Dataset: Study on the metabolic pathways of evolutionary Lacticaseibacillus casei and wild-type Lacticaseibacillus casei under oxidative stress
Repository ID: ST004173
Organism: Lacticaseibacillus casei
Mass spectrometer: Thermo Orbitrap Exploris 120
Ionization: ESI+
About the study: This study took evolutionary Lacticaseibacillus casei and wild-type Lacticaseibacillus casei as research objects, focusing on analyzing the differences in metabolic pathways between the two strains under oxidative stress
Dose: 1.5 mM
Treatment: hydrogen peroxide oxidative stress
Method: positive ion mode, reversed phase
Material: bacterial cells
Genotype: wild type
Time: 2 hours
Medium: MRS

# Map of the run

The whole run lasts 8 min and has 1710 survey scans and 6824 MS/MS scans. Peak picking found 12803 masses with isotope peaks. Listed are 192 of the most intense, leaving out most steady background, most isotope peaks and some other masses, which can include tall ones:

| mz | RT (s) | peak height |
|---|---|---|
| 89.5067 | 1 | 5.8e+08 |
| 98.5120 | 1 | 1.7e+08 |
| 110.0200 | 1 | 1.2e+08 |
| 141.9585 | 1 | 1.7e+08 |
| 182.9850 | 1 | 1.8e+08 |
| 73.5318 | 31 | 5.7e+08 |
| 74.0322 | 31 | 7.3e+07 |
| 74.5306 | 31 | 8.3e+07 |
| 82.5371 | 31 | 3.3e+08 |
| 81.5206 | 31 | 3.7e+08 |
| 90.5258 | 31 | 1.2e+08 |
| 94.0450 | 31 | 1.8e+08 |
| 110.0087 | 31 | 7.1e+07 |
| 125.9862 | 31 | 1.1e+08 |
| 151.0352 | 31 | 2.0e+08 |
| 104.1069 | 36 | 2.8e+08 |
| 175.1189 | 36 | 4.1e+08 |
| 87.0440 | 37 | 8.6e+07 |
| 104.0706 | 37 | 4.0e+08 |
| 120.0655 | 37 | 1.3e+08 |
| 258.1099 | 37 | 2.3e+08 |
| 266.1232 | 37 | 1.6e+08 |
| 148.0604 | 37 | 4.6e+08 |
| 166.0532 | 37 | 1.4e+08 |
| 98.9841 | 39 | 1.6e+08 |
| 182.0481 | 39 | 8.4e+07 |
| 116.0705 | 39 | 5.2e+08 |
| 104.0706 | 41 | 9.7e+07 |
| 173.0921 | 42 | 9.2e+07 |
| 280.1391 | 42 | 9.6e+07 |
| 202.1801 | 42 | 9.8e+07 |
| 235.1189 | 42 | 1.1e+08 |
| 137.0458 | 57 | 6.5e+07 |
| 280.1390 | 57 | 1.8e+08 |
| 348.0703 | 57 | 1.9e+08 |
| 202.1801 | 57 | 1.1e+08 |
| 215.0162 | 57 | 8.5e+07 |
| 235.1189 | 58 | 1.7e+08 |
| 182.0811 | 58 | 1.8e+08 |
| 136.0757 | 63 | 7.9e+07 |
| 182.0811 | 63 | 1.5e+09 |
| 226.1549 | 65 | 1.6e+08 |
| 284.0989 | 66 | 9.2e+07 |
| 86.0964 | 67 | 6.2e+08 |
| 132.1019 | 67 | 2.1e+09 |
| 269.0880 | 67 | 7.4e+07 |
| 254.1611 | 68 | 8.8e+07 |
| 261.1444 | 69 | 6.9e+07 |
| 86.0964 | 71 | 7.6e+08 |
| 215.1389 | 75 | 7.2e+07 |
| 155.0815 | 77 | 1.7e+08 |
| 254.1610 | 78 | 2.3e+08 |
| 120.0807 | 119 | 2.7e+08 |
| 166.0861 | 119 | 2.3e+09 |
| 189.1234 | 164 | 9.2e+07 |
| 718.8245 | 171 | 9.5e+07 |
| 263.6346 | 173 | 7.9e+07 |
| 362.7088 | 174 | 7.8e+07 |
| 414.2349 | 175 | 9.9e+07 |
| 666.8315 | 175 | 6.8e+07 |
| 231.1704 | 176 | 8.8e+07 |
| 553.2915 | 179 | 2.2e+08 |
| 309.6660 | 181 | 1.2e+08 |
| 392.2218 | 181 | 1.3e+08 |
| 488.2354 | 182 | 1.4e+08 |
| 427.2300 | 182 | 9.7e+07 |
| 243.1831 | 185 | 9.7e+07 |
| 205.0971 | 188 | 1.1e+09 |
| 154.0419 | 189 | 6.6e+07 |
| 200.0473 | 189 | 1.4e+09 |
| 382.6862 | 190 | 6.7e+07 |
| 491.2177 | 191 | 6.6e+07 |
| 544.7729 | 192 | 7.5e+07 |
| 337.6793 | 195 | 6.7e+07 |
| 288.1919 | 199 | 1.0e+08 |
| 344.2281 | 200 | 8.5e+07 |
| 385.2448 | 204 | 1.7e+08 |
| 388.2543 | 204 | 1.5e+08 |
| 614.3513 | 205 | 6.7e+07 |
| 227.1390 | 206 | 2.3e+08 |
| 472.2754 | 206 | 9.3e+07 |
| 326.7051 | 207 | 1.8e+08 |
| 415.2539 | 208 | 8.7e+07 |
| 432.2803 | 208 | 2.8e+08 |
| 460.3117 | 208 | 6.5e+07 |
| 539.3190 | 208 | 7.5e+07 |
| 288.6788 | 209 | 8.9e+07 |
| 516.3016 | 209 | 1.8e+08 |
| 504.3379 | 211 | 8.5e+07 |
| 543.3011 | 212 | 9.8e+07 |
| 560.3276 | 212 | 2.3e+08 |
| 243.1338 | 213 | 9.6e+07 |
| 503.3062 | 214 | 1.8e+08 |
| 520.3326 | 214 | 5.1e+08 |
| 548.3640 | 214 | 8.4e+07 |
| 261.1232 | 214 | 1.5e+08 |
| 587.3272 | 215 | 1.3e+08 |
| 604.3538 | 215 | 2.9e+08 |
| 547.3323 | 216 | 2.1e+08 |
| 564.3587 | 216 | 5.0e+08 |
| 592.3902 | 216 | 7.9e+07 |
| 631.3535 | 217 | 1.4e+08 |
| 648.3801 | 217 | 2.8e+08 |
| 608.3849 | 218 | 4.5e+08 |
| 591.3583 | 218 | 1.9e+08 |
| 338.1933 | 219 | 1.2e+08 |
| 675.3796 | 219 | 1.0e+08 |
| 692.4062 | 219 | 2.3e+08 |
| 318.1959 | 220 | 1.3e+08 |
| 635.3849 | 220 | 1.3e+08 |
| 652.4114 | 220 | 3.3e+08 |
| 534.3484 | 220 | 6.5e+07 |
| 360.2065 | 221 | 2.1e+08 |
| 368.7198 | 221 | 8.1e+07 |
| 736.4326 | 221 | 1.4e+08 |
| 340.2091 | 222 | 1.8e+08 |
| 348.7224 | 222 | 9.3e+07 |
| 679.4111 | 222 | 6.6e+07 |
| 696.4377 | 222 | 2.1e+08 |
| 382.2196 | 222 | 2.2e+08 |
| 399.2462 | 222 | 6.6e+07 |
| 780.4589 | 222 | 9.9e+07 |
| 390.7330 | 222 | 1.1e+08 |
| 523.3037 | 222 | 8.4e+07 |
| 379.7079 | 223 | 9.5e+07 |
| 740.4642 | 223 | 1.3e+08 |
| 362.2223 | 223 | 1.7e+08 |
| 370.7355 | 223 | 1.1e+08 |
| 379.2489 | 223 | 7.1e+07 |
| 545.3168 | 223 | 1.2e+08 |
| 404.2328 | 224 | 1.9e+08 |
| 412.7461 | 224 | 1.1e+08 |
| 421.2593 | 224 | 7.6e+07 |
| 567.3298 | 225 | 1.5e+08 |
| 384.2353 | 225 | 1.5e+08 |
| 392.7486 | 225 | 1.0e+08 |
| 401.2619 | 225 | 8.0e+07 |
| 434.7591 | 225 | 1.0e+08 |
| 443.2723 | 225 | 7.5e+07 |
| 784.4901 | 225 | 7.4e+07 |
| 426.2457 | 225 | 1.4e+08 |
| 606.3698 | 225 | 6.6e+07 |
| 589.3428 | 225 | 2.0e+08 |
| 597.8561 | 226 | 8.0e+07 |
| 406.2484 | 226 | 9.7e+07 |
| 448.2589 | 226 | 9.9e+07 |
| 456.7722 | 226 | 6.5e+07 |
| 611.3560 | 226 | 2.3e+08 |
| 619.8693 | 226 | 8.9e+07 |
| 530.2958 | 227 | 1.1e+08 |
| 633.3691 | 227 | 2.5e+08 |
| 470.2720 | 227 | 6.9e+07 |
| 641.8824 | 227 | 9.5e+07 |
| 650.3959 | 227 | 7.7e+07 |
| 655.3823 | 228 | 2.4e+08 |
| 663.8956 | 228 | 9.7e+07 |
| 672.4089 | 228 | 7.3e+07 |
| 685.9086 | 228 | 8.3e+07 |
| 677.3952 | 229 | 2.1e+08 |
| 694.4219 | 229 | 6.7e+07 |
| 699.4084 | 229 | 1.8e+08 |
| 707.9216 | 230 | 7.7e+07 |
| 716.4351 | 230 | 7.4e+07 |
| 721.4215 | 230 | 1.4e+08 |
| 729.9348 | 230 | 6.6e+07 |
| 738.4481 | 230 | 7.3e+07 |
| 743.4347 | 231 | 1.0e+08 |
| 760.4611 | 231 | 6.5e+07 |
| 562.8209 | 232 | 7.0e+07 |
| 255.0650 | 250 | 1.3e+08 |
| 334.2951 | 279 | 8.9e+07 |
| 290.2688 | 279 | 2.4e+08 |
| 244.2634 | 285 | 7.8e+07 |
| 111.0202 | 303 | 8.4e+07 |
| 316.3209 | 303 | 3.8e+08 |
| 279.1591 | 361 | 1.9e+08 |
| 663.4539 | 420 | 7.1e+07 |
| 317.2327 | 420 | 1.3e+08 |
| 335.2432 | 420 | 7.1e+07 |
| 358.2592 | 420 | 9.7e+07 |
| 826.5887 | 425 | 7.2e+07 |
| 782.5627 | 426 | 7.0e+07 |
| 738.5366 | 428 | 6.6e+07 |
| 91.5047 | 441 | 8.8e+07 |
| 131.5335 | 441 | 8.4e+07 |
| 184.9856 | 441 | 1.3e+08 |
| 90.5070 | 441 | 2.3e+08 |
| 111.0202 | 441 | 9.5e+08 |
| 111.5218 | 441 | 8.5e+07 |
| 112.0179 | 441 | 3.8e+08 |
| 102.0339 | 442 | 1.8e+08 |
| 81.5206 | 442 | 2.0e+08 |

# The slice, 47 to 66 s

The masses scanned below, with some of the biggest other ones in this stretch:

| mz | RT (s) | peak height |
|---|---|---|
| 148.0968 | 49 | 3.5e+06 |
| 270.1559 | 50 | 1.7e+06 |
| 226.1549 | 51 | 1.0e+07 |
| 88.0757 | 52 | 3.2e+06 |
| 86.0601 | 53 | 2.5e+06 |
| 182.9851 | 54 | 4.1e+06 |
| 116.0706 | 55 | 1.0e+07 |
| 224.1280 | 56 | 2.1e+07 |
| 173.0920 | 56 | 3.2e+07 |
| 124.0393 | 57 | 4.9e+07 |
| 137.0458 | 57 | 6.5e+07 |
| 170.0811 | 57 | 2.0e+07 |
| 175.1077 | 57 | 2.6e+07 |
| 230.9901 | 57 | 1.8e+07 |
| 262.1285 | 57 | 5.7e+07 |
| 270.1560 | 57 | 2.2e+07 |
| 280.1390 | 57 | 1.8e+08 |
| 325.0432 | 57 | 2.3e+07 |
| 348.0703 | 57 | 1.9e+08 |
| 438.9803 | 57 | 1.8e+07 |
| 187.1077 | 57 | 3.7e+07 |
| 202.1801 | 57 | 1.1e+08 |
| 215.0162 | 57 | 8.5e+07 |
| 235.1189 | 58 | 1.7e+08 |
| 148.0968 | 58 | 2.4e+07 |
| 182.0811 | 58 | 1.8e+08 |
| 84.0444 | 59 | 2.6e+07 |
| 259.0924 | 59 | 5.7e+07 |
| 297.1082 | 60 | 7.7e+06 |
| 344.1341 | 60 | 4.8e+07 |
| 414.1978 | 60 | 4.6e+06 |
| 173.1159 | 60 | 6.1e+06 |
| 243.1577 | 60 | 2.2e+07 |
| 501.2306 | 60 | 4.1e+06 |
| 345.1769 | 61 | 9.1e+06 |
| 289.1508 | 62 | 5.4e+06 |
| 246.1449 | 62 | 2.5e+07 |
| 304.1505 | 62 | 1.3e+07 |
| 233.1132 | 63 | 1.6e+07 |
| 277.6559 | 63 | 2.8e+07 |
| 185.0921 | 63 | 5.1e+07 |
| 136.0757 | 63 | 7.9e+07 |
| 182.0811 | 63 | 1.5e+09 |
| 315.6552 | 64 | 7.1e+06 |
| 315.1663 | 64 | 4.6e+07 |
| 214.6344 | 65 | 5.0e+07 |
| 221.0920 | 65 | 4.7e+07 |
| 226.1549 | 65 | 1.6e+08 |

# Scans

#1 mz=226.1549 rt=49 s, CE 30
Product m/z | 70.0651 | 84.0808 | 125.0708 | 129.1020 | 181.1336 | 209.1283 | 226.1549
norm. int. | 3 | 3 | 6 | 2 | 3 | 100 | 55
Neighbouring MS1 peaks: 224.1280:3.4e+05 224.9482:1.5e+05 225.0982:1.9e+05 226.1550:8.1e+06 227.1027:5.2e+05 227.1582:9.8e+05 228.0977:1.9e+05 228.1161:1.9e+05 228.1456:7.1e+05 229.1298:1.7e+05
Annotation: C11H20N3O2+; most likely C11H19N3O2 as [M+H]+. No structure assigned. Confidence 0.98.
Possible structures for C11H19N3O2 [M+H]+ (probability): NCCCCC1NC(=O)C2CCCN2C1=O: 0.40; not listed: 0.60
Assigned peaks: 226.1549 C11H20N3O2+ (precursor); 209.1283 C11H17N2O2+ (NH3 lost); 125.0708 C6H9N2O+

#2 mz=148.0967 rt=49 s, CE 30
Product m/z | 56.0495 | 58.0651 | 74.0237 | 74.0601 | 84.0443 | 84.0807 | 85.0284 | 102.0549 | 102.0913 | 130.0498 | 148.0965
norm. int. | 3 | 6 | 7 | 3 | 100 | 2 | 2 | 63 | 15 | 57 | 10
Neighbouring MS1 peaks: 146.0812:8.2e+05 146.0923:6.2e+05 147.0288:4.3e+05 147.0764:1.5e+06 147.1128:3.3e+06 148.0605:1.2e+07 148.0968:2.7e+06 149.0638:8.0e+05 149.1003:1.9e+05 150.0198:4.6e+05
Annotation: Ion formula C6H14NO3+; adduct and structure open. Confidence 1.00.
Assigned peaks: 148.0965 C6H14NO3+ (precursor); 102.0913 C5H12NO+ (CH2O2 lost); 102.0549 C4H8NO2+ (C2H6O lost); 84.0443 C4H6NO+; 74.0237 C2H4NO2+ (C4H10O lost); 58.0651 C3H8N+ (C3H6O3 lost)

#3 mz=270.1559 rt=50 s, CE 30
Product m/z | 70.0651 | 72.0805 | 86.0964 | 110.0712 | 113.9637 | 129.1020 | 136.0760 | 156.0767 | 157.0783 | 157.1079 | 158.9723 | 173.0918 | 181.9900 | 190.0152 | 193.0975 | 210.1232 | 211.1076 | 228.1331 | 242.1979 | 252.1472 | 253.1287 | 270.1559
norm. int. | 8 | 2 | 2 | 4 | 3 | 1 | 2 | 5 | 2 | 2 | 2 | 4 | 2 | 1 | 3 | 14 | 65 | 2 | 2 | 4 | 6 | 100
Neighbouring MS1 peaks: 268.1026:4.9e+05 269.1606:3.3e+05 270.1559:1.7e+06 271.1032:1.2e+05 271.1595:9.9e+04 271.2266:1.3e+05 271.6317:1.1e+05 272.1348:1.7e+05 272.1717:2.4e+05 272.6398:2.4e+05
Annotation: C11H20N5O3+; most likely C11H19N5O3 as [M+H]+. No structure assigned. Confidence 0.95. Class: Carboxylic acids and derivatives.
Assigned peaks: 270.1559 C11H20N5O3+ (precursor); 253.1287 C11H17N4O3+ (NH3 lost); 211.1076 C10H15N2O3+ (CH5N3 lost); 210.1232 C10H16N3O2+ (CH4N2O lost); 193.0975 C10H13N2O2+ (CH7N3O lost); 173.0918 C7H13N2O3+ (C4H7N3 lost); 156.0767 C6H10N3O2+; 110.0712 C5H8N3+; 70.0651 C4H8N+

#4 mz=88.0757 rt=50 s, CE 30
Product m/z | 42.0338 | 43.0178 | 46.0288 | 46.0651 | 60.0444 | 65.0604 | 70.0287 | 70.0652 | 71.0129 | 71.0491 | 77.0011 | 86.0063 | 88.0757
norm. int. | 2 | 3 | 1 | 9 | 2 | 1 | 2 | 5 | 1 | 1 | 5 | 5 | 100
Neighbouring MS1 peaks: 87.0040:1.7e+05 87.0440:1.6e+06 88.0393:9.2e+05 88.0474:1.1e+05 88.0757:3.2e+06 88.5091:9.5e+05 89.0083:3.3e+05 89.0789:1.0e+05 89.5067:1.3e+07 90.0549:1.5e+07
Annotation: Ion formula C4H10NO+; adduct and structure open. May be an in-source fragment. Confidence 1.00.
Assigned peaks: 88.0757 C4H10NO+ (precursor); 71.0491 C4H7O+ (NH3 lost); 70.0652 C4H8N+ (H2O lost); 60.0444 C2H6NO+ (C2H4 lost); 46.0651 C2H8N+ (C2H2O lost); 46.0288 CH4NO+ (C3H6 lost); 43.0178 C2H3O+ (C2H7N lost); 42.0338 C2H4N+ (C2H6O lost)

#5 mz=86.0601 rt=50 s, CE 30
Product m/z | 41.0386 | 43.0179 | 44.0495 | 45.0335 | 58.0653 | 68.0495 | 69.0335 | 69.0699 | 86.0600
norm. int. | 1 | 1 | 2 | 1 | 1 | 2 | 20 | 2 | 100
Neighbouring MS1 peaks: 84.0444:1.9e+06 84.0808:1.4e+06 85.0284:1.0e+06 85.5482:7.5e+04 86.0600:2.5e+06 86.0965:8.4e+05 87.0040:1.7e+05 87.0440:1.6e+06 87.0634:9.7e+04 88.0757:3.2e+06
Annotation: Ion formula C4H8NO+; adduct and structure open. Confidence 1.00.
Assigned peaks: 86.0600 C4H8NO+ (precursor); 69.0335 C4H5O+ (NH3 lost); 68.0495 C4H6N+ (H2O lost); 58.0653 C3H8N+ (CO lost); 44.0495 C2H6N+ (C2H2O lost); 41.0386 C3H5+ (CH3NO lost)

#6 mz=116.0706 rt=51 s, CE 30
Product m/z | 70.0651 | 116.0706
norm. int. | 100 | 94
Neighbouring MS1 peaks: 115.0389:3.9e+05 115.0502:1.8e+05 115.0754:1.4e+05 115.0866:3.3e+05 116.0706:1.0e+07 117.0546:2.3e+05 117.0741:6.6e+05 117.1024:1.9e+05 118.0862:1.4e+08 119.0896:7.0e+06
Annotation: Ion formula C5H10NO2+; adduct and structure open. May be an in-source fragment. Confidence 1.00.
Assigned peaks: 116.0706 C5H10NO2+ (precursor); 70.0651 C4H8N+ (CH2O2 lost)

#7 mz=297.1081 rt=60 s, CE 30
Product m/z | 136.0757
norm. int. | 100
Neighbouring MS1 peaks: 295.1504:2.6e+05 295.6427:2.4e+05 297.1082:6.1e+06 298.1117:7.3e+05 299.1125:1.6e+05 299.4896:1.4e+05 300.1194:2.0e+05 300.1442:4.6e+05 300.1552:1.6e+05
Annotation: Likely Tyrosyl-Aspartate, NC(Cc1ccc(O)cc1)C(=O)NC(CC(=O)O)C(=O)O or a close isomer (C13H16N2O6, [M+H]+). Confidence 0.72.
Assigned peaks: 136.0757 C8H10NO+

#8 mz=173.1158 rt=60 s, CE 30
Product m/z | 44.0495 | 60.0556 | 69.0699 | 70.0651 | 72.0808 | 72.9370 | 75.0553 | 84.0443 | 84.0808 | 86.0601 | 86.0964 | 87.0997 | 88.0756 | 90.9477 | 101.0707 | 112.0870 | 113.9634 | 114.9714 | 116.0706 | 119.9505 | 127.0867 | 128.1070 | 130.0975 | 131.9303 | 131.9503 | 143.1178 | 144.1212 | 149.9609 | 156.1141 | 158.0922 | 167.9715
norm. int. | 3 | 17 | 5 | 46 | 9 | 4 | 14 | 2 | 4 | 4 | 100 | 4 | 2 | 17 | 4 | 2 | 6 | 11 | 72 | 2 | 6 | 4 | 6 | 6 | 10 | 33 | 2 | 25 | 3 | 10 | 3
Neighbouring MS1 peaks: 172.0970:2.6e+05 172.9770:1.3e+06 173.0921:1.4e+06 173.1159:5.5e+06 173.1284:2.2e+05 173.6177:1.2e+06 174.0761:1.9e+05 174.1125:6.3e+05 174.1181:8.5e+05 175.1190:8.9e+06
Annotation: Low-mass fragments fit 158.0922 C6H12N3O2+, 143.1178 C7H15N2O+, 130.0975 C5H12N3O+, 127.0867 C6H11N2O+, 116.0706 C5H10NO2+.

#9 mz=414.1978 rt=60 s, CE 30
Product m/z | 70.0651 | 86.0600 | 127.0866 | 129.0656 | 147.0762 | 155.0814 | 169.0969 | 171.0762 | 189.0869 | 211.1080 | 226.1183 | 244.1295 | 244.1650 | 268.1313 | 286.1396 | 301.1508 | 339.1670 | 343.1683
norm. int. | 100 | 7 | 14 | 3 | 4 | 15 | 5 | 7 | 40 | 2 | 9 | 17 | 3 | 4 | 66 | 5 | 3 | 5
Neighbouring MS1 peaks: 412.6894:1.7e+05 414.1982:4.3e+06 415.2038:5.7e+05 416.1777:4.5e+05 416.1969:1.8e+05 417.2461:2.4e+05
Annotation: C17H28N5O7+; most likely C17H27N5O7 as [M+H]+. No structure assigned. Confidence 0.89.
Assigned peaks: 301.1508 C12H21N4O5+; 286.1396 C12H20N3O5+; 244.1295 C10H18N3O4+; 226.1183 C10H16N3O3+; 189.0869 C7H13N2O4+; 171.0762 C7H11N2O3+; 169.0969 C8H13N2O2+; 155.0814 C7H11N2O2+; 127.0866 C6H11N2O+; 86.0600 C4H8NO+; 70.0651 C4H8N+

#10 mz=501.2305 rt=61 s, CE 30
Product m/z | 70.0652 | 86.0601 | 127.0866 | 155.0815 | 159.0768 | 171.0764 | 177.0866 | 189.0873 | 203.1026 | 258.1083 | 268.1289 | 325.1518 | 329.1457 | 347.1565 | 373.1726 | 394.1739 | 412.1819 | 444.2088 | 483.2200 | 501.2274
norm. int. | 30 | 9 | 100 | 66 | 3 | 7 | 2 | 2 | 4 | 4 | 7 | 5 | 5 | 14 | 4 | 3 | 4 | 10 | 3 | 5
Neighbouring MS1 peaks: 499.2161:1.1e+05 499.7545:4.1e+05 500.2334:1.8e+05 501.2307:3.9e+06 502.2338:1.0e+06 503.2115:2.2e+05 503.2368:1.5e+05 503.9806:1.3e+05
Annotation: Tentative composition C20H33N6O9+. This spectrum alone may not be enough to confirm it. Confidence 0.69.
Assigned peaks: 501.2274 C20H33N6O9+ (precursor); 444.2088 C18H30N5O8+ (C2H3NO lost); 412.1819 C17H26N5O7+ (C3H7NO2 lost); 347.1565 C13H23N4O7+; 329.1457 C13H21N4O6+; 268.1289 C12H18N3O4+; 203.1026 C8H15N2O4+; 171.0764 C7H11N2O3+; 155.0815 C7H11N2O2+; 127.0866 C6H11N2O+; 86.0601 C4H8NO+; 70.0652 C4H8N+

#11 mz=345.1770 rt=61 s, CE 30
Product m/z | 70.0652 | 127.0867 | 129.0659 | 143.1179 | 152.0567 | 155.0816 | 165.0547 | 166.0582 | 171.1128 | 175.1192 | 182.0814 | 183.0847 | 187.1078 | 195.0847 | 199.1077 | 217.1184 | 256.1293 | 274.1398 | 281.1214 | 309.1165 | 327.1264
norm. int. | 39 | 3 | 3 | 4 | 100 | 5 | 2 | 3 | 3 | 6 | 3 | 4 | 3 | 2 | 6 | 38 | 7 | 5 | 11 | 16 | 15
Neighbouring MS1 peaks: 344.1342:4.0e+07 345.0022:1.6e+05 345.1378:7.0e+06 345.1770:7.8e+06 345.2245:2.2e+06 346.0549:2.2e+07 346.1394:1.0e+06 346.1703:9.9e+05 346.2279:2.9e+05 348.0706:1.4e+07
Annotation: C14H25N4O6+; most likely C14H24N4O6 as [M+H]+. No structure assigned. The spectrum may be mixed.

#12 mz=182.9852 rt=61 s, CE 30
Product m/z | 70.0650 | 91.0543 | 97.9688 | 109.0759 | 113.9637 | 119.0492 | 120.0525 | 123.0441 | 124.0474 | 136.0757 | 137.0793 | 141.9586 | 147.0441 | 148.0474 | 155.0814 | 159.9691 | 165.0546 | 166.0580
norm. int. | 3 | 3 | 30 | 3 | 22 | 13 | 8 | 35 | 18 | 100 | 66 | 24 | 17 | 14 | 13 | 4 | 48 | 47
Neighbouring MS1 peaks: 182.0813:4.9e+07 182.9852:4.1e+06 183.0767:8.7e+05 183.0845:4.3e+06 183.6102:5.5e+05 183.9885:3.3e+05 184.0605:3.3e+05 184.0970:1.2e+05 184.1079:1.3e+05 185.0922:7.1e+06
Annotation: Unknown. The spectrum may be mixed.

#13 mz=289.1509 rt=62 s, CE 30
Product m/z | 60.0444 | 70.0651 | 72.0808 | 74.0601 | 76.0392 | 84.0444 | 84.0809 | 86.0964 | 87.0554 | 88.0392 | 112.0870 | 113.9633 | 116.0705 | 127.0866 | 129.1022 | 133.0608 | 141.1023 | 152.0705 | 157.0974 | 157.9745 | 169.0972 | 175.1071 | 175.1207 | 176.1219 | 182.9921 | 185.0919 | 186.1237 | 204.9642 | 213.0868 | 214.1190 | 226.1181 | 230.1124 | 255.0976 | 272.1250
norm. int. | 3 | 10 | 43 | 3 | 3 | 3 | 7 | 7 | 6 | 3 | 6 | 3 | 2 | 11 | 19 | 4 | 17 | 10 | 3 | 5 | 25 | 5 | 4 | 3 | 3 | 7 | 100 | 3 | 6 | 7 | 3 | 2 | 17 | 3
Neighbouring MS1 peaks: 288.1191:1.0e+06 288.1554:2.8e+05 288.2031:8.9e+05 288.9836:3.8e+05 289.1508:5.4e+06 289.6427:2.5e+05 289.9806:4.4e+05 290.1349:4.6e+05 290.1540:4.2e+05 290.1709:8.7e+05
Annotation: Tentatively Asn-Val-Gly, CC(C)C(NC(=O)C(N)CC(N)=O)C(=O)NCC(=O)O or a related isomer (C11H20N4O5, [M+H]+). Confidence 0.56.
Assigned peaks: 214.1190 C9H16N3O3+ (C2H5NO2 lost); 213.0868 C9H13N2O4+ (C2H8N2O lost); 186.1237 C8H16N3O2+; 185.0919 C8H13N2O3+; 175.1071 C7H15N2O3+; 169.0972 C8H13N2O2+; 152.0705 C8H10NO2+; 141.1023 C7H13N2O+; 129.1022 C6H13N2O+; 127.0866 C6H11N2O+; 112.0870 C5H10N3+; 87.0554 C3H7N2O+; 86.0964 C5H12N+; 84.0809 C5H10N+; 72.0808 C4H10N+; 70.0651 C4H8N+

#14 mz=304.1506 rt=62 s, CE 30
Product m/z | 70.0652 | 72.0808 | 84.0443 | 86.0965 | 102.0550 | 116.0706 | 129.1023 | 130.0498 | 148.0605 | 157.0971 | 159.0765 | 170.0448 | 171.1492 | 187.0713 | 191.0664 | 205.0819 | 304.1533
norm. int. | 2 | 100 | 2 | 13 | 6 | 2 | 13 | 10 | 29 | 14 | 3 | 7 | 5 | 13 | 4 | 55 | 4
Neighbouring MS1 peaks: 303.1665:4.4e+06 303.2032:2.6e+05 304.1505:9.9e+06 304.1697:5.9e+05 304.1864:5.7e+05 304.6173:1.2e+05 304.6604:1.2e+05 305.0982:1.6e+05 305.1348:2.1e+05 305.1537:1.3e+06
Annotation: Tentatively Val-Gly-Glu, CC(C)C(N)C(=O)NCC(=O)NC(CCC(=O)O)C(=O)O or a related isomer (C12H21N3O6, [M+H]+). Confidence 0.64.
Assigned peaks: 304.1533 C12H22N3O6+ (precursor); 205.0819 C7H13N2O5+ (C5H9NO lost); 187.0713 C7H11N2O4+; 171.1492 C9H19N2O+; 170.0448 C7H8NO4+; 157.0971 C7H13N2O2+; 148.0605 C5H10NO4+; 130.0498 C5H8NO3+; 129.1023 C6H13N2O+; 102.0550 C4H8NO2+; 86.0965 C5H12N+; 72.0808 C4H10N+

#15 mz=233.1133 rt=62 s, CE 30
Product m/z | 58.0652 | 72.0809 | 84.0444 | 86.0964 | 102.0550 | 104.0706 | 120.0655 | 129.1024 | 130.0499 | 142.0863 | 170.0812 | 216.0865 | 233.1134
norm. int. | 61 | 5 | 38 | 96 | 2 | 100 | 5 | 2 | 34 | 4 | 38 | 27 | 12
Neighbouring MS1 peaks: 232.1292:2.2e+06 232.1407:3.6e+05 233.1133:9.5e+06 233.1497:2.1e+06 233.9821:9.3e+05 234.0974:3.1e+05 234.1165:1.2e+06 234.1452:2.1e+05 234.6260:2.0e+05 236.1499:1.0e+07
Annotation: [M+H]+ of C9H16N2O5, probably gamma-Glutamyl-2-aminobutyric acid, CCC(NC(=O)CCC(N)C(=O)O)C(=O)O. Confidence 0.80.
Possible structures for C9H16N2O5 [M+H]+ (probability): gamma-Glutamyl-2-aminobutyric acid, CCC(NC(=O)CCC(N)C(=O)O)C(=O)O: 0.80; not listed: 0.20
Assigned peaks: 233.1134 C9H17N2O5+ (precursor); 216.0865 C9H14NO5+ (NH3 lost); 170.0812 C8H12NO3+ (CH5NO2 lost); 130.0499 C5H8NO3+; 120.0655 C4H10NO3+; 104.0706 C4H10NO2+; 86.0964 C5H12N+; 84.0444 C4H6NO+; 72.0809 C4H10N+; 58.0652 C3H8N+

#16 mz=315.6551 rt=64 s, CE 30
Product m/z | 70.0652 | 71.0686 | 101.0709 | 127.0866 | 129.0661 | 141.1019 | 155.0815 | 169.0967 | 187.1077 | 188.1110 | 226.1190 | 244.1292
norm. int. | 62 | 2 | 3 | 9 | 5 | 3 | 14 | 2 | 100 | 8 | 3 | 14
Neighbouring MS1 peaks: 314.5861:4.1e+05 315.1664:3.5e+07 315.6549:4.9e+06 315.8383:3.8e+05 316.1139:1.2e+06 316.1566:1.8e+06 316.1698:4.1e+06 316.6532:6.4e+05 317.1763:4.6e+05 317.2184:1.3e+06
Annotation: Low-mass fragments fit 70.0652 C4H8N+. Commonly read as 70.0652 (proline immonium), though other structures fit. The spectrum may be mixed.

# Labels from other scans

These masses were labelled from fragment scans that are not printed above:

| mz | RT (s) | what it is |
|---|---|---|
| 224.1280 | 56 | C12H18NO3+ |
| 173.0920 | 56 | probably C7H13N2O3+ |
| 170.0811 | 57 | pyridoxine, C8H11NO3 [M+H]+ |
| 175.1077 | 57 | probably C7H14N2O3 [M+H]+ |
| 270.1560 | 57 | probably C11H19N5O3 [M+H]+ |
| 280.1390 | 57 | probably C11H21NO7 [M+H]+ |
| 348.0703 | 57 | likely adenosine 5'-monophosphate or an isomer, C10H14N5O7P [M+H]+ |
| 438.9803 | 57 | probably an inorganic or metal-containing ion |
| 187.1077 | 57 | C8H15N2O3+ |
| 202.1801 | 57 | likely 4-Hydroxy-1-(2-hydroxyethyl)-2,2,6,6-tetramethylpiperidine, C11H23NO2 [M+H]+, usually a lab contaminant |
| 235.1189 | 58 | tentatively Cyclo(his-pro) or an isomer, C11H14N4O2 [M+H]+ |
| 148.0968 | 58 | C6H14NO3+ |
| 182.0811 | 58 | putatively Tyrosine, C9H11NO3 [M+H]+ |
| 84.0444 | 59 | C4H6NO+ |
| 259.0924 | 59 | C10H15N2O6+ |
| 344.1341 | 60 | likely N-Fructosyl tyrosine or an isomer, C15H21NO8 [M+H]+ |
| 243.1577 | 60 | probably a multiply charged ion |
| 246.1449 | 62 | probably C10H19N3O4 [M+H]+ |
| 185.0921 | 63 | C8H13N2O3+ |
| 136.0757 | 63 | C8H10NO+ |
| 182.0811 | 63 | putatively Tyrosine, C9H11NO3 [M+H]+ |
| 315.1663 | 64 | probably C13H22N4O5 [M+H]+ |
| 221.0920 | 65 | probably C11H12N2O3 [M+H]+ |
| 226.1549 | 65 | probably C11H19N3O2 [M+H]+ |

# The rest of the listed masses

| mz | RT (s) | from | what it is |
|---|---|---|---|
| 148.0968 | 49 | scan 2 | C6H14NO3+ |
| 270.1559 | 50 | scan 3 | probably C11H19N5O3 [M+H]+ |
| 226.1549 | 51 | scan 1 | probably C11H19N3O2 [M+H]+ |
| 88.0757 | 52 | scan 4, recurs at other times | C4H10NO+ (perhaps background, or a peak's tail) |
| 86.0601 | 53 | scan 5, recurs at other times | C4H8NO+ (perhaps background, or a peak's tail) |
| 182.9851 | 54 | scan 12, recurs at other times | unlabelled (perhaps background, or a peak's tail) |
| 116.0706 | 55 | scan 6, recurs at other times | C5H10NO2+ (perhaps background, or a peak's tail) |
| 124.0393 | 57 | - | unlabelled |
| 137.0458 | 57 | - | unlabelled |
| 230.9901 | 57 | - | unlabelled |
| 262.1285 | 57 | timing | probably [M+H-H2O]+ of the molecule that gives 280.1390 (C11H21NO7) |
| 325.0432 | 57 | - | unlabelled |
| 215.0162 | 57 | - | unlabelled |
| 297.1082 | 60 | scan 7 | likely Tyrosyl-Aspartate or an isomer, C13H16N2O6 [M+H]+ |
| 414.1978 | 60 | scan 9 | probably C17H27N5O7 [M+H]+ |
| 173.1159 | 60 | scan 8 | unlabelled |
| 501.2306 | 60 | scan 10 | tentatively C20H33N6O9+ |
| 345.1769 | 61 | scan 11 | probably C14H24N4O6 [M+H]+ (the spectrum may be mixed) |
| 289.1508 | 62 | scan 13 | tentatively Asn-Val-Gly or an isomer, C11H20N4O5 [M+H]+ |
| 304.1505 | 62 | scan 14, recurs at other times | tentatively Val-Gly-Glu or an isomer, C12H21N3O6 [M+H]+ (perhaps background, or a peak's tail) |
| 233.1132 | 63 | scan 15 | likely gamma-Glutamyl-2-aminobutyric acid, C9H16N2O5 [M+H]+ |
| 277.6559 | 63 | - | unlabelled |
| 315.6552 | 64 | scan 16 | unlabelled |
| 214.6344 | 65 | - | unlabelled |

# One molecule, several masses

- At 57 s, 2 masses probably come from one molecule, C11H21NO7: 280.1390 [M+H]+ and 262.1285 [M+H-H2O]+.